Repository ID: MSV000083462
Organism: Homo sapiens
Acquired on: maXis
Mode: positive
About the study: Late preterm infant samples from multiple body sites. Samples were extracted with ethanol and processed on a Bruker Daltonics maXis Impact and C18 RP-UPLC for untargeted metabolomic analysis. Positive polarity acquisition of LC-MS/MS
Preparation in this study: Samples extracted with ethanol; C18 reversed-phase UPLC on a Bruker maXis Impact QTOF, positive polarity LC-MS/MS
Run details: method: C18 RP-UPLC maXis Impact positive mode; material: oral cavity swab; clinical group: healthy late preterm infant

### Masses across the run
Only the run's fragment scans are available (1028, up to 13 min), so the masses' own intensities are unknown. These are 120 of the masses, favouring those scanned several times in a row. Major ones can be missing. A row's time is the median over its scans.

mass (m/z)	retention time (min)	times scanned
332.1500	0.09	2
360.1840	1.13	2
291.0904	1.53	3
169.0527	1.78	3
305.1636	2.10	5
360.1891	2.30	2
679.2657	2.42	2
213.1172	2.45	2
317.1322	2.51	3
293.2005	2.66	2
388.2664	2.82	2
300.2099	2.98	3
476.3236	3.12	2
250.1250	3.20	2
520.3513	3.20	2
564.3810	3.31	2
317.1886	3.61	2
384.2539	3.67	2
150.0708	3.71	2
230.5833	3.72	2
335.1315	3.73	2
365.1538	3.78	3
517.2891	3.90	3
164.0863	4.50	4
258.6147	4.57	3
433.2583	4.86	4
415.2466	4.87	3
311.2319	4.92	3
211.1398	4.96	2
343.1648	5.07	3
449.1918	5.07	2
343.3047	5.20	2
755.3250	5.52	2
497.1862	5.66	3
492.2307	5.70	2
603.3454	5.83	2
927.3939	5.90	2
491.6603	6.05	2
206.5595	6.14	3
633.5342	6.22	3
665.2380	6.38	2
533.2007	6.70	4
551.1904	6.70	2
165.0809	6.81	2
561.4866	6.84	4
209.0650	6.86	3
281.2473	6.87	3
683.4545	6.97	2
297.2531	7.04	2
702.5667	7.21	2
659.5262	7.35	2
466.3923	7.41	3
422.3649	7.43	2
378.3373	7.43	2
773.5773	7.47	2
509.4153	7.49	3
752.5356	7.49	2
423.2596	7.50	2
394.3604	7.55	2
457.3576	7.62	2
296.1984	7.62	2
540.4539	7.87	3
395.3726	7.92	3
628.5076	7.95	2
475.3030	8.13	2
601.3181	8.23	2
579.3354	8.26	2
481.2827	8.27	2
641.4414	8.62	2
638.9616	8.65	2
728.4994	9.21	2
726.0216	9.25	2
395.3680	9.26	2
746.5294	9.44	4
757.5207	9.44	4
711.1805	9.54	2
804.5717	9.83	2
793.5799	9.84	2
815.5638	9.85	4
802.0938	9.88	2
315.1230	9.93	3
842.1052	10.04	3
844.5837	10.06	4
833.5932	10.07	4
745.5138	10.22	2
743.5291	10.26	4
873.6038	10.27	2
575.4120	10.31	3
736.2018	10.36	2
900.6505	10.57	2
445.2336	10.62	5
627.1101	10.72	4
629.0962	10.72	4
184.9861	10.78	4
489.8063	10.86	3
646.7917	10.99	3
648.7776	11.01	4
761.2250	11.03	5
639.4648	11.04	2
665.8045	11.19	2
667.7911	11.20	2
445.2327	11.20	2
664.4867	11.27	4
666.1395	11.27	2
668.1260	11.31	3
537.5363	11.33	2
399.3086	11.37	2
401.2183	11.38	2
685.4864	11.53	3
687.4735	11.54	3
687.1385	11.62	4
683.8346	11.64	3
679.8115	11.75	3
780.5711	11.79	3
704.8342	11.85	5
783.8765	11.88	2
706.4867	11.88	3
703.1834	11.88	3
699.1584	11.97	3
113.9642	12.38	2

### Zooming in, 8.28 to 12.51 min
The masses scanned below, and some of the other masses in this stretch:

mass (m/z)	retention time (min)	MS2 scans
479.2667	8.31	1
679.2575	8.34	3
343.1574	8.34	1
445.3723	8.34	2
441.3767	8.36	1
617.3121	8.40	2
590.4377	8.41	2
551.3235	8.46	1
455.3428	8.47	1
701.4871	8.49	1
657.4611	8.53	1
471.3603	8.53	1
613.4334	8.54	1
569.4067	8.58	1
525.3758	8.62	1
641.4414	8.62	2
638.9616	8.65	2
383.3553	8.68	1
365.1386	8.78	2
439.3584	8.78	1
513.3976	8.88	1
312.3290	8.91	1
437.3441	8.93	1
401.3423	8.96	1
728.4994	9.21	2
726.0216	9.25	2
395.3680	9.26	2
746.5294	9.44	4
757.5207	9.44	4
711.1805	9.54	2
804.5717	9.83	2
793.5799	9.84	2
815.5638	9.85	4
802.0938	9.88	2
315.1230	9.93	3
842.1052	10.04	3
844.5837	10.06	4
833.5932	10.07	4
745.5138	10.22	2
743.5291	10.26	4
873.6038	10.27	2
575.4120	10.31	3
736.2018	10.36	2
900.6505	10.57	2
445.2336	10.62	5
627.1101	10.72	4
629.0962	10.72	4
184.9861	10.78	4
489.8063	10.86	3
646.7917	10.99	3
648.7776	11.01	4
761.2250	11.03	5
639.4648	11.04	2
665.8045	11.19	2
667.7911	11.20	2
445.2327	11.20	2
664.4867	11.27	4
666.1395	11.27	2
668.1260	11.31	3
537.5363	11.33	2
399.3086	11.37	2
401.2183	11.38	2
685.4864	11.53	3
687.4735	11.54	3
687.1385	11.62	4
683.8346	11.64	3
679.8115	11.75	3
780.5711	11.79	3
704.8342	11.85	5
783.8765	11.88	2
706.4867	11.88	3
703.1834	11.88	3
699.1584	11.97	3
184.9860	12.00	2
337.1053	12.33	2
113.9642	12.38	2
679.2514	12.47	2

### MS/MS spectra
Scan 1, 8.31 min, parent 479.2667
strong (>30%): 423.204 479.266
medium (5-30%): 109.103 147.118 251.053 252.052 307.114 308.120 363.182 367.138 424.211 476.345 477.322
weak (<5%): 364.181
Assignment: Mass differences fit C4H8 to 423.204. Fragments with one fitting formula: 109.103 C8H13+.

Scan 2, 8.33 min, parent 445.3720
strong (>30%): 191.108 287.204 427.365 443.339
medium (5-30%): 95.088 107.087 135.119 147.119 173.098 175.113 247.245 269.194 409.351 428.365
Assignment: Ion C29H49O3+, likely [M+H]+ of C29H48O3; structure open. A better scan would help confirm this. (p = 0.70).
Peak assignments: 107.087 C8H11+; 135.119 C10H15+; 147.119 C11H15+; 173.098 C12H13O+; 175.113 C12H15O+; 191.108 C12H15O2+; 247.245 C18H31+; 287.204 C19H27O2+; 409.351 C29H45O+

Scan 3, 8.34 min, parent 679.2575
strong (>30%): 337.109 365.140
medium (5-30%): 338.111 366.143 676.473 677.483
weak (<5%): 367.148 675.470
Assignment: Ranked ion formulas (unconfirmed): C33H43O15+ 0.34; C40H39O10+ 0.08.

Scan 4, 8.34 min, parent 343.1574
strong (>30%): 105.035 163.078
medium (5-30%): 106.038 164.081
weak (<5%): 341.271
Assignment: [M+H]+ of C20H22O5; best candidate, uncertain: Di(propylene glycol) dibenzoate, CC(COCC(C)OC(=O)c1ccccc1)OC(=O)c1ccccc1. (p = 0.61). Class: Benzene and substituted derivatives.
Peak assignments: 105.035 C7H5O+; 163.078 C10H11O2+
Possible structures for C20H22O5 [M+H]+ (probability): Di(propylene glycol) dibenzoate, CC(COCC(C)OC(=O)c1ccccc1)OC(=O)c1ccccc1 (0.61); 2-(2-benzoyloxypropoxy)propyl benzoate, CC(COC(=O)c1ccccc1)OCC(C)OC(=O)c1ccccc1 (0.11); 3-(3-benzoyloxypropoxy)propyl benzoate, O=C(OCCCOCCCOC(=O)c1ccccc1)c1ccccc1 (0.10); 2-(1-benzoyloxypropan-2-yloxy)propyl benzoate, CC(COC(=O)c1ccccc1)OC(C)COC(=O)c1ccccc1 (0.09); not listed (0.09)

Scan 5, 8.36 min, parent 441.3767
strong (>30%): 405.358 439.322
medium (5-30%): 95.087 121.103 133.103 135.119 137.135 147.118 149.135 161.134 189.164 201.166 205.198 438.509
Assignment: Ion formula C30H49O2+; adduct and structure open. A better scan would help confirm this. (p = 0.97).
Peak assignments: 95.087 C7H11+; 121.103 C9H13+; 133.103 C10H13+; 135.119 C10H15+; 137.135 C10H17+; 147.118 C11H15+; 149.135 C11H17+; 161.134 C12H17+; 189.164 C14H21+; 201.166 C15H21+; 205.198 C15H25+; 405.358 C30H45+

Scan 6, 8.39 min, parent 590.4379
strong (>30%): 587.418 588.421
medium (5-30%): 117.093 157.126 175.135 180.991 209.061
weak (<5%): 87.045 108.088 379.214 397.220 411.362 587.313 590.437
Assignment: Ranked ion formulas (unconfirmed): C30H60N3O8+ 0.17.

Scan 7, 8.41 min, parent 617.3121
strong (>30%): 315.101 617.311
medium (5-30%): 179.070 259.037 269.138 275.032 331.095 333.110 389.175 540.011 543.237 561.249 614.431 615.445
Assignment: Ranked ion formulas (unconfirmed): C37H45O8+ 0.14. Mass differences fit C4H8 to 561.249.

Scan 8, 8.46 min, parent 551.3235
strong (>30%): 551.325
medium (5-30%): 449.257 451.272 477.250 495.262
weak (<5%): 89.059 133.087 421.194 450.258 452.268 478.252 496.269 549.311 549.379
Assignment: Tentative composition C33H44FN2O4+. A better scan would help confirm this. (p = 0.73).
Peak assignments: 421.194 C25H26FN2O3+; 477.250 C30H34FO4+; 551.325 precursor
Possible structures for C33H43FN2O4 [M+H]+ (probability): Cc1nc2c(cc(C3CCC(C)(C)CC3)n2C)c(-c2cc(F)c3c(c2C)CCCO3)c1C(OC(C)(C)C)C(=O)O (0.27); not listed (0.73)

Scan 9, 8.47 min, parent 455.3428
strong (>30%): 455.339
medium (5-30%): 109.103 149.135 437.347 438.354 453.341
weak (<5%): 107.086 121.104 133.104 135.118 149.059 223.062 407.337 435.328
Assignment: Mass differences fit CH4S to 407.337. Fragments with one fitting formula: 149.135 C11H17+, 135.118 C10H15+, 109.103 C8H13+.

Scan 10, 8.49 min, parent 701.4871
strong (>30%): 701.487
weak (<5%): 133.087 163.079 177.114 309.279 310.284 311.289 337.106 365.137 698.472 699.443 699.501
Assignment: Tentative composition C36H70NaO11+. A better scan would help confirm this.

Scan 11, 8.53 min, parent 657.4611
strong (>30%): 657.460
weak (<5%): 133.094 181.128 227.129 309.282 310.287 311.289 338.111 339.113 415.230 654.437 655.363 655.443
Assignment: Tentative composition C34H66NaO10+. A better scan would help confirm this.

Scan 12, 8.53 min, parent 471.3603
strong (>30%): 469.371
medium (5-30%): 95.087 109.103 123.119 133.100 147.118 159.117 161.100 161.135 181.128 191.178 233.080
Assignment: Fragments with one fitting formula: 123.119 C9H15+, 109.103 C8H13+, 95.087 C7H11+.

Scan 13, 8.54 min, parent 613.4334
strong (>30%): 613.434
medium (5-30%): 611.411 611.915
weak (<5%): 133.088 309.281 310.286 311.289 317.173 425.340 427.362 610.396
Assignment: Ion formula C32H62NaO9+; adduct and structure open. This ion alone may not settle the call.

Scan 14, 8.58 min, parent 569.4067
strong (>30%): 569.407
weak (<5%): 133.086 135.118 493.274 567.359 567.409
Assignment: Tentative composition C30H58NaO8+. This ion alone may not settle the call.

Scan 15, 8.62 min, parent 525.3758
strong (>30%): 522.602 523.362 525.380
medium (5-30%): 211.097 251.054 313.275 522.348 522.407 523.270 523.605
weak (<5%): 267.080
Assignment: Tentative composition C28H54NaO7+. A better scan would help confirm this.

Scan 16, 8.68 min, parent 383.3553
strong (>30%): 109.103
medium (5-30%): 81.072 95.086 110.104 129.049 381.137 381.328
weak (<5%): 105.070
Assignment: Ion C24H47O3+, likely [M+H]+ of C24H46O3; structure open. (p = 0.80).
Peak assignments: 81.072 C6H9+; 95.086 C7H11+; 105.070 C8H9+; 109.103 C8H13+

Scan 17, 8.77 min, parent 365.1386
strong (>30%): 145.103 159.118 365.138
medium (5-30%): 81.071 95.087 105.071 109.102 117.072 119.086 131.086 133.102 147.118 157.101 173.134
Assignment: Tentative composition C22H21O5+. (p = 0.64).
Peak assignments: 81.071 C6H9+; 95.087 C7H11+; 105.071 C8H9+; 109.102 C8H13+; 117.072 C9H9+; 119.086 C9H11+; 131.086 C10H11+; 133.102 C10H13+; 145.103 C11H13+; 147.118 C11H15+; 157.101 C12H13+; 159.118 C12H15+; 365.138 precursor

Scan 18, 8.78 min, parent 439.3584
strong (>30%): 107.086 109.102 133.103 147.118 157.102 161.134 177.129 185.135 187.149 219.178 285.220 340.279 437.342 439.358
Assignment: Tentative composition C30H47O2+. (p = 0.65).
Peak assignments: 107.086 C8H11+; 109.102 C8H13+; 133.103 C10H13+; 147.118 C11H15+; 157.102 C12H13+; 161.134 C12H17+; 177.129 C12H17O+; 185.135 C14H17+; 187.149 C14H19+; 285.220 C20H29O+; 439.358 precursor

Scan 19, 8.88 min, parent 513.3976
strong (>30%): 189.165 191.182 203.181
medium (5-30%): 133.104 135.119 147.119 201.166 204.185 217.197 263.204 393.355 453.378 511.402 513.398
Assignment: Tentative composition C33H53O4+. (p = 0.78). Class: Prenol lipids.
Peak assignments: 135.119 C10H15+; 147.119 C11H15+; 189.165 C14H21+; 191.182 C14H23+; 201.166 C15H21+; 203.181 C15H23+; 217.197 C16H25+; 263.204 C17H27O2+; 393.355 C29H45+; 453.378 C31H49O2+; 513.398 precursor

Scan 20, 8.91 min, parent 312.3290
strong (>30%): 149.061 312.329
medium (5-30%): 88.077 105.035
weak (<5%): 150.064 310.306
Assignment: Ion formula C20H42NO+; adduct and structure open. A better scan would help confirm this.

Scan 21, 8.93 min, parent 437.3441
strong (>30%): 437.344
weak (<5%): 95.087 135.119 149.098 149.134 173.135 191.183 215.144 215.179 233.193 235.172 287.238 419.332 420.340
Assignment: Ion formula C30H45O2+; adduct and structure open. (p = 0.97). Class: Prenol lipids. A better scan would help confirm this.
Peak assignments: 95.087 C7H11+; 135.119 C10H15+; 149.098 C10H13O+; 149.134 C11H17+; 173.135 C13H17+; 191.183 C14H23+; 215.144 C15H19O+; 215.179 C16H23+; 233.193 C16H25O+; 235.172 C15H23O2+; 287.238 C20H31O+; 419.332 C30H43O+; 437.344 precursor
Possible structures for C30H44O2 [M+H]+ (probability): CC1CCC2(C)CCC3(C)C(=CC(=O)C4C5(C)C=CC(=O)C(C)(C)C5CCC43C)C2C1C (in silico) (0.05); CC1(C)CCC2(C)CCC3(C)C(=CC(=O)C4C5(C)C=CC(=O)C(C)(C)C5CCC43C)C2C1 (in silico) (0.05); not listed (0.90)

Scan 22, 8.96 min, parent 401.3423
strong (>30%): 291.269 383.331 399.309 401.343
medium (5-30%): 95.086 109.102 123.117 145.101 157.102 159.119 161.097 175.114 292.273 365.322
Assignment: Ion formula C27H45O2+; adduct and structure open. A better scan would help confirm this. (p = 0.98).
Peak assignments: 95.086 C7H11+; 109.102 C8H13+; 123.117 C9H15+; 145.101 C11H13+; 157.102 C12H13+; 159.119 C12H15+; 161.097 C11H13O+; 175.114 C12H15O+; 291.269 C20H35O+; 365.322 C27H41+; 383.331 C27H43O+; 401.343 precursor

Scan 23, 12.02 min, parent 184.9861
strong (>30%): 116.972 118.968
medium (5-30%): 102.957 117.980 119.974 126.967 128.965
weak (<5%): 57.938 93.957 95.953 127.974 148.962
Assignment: Reads as inorganic or metal-containing ion. (p = 0.80)

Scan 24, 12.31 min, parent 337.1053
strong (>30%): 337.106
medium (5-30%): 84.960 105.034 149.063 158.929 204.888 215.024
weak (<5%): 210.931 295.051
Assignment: Tentative composition C18H18NaO5+. A better scan would help confirm this.

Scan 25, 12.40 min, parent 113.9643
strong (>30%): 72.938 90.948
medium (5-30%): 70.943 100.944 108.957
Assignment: Reads as inorganic or metal-containing ion. (p = 0.80)

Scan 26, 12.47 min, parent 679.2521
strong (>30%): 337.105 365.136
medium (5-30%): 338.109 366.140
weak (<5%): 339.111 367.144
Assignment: Ranked ion formulas (unconfirmed): C40H39O10+ 0.13.

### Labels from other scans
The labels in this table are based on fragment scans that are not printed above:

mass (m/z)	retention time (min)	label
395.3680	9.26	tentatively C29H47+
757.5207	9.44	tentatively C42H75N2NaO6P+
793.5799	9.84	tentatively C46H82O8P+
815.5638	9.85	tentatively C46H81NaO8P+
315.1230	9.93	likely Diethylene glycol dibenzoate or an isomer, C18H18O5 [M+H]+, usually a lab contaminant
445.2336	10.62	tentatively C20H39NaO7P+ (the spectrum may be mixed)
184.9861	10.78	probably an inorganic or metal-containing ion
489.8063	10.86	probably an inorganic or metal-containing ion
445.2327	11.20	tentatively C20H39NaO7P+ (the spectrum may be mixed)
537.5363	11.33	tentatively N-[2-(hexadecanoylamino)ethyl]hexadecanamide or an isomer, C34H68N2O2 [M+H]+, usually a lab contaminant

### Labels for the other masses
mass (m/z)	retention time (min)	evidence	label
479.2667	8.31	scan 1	no label
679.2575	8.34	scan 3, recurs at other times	no label (perhaps background, or a peak's tail)
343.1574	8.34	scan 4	tentatively Di(propylene glycol) dibenzoate, C20H22O5 [M+H]+, usually a lab contaminant
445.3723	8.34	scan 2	probably C29H48O3 [M+H]+
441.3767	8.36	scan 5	probably C30H49O2+
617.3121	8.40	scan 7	no label
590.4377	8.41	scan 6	no label
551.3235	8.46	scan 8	tentatively C33H44FN2O4+
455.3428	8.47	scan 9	no label
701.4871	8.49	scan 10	tentatively C36H70NaO11+
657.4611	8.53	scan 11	tentatively C34H66NaO10+
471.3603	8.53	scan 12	no label
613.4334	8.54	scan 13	probably C32H62NaO9+
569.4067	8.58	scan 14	tentatively C30H58NaO8+
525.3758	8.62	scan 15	tentatively C28H54NaO7+
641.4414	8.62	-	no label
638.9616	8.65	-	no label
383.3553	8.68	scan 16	probably C24H46O3 [M+H]+
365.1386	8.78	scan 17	tentatively C22H21O5+
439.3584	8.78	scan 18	tentatively C30H47O2+
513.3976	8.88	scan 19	tentatively C33H53O4+
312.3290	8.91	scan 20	probably C20H42NO+
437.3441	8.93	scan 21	probably C30H45O2+
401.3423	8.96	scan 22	probably C27H45O2+
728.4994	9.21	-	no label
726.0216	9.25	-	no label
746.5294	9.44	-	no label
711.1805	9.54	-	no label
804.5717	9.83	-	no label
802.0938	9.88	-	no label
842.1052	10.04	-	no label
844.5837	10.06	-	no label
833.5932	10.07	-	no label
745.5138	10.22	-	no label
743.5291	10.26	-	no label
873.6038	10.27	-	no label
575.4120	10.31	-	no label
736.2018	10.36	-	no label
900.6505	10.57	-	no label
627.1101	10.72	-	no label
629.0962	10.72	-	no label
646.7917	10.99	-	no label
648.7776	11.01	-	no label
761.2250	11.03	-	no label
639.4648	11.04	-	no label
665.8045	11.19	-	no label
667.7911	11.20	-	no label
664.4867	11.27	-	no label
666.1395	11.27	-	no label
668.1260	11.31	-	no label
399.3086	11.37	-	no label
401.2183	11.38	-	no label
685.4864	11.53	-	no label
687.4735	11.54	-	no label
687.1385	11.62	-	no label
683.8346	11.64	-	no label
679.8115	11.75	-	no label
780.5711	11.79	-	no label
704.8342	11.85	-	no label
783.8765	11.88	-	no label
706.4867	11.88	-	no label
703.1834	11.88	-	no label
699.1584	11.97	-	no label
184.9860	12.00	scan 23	probably an inorganic or metal-containing ion
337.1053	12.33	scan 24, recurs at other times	tentatively C18H18NaO5+ (perhaps background, or a peak's tail)
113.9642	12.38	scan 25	probably an inorganic or metal-containing ion
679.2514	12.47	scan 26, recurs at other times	no label (perhaps background, or a peak's tail)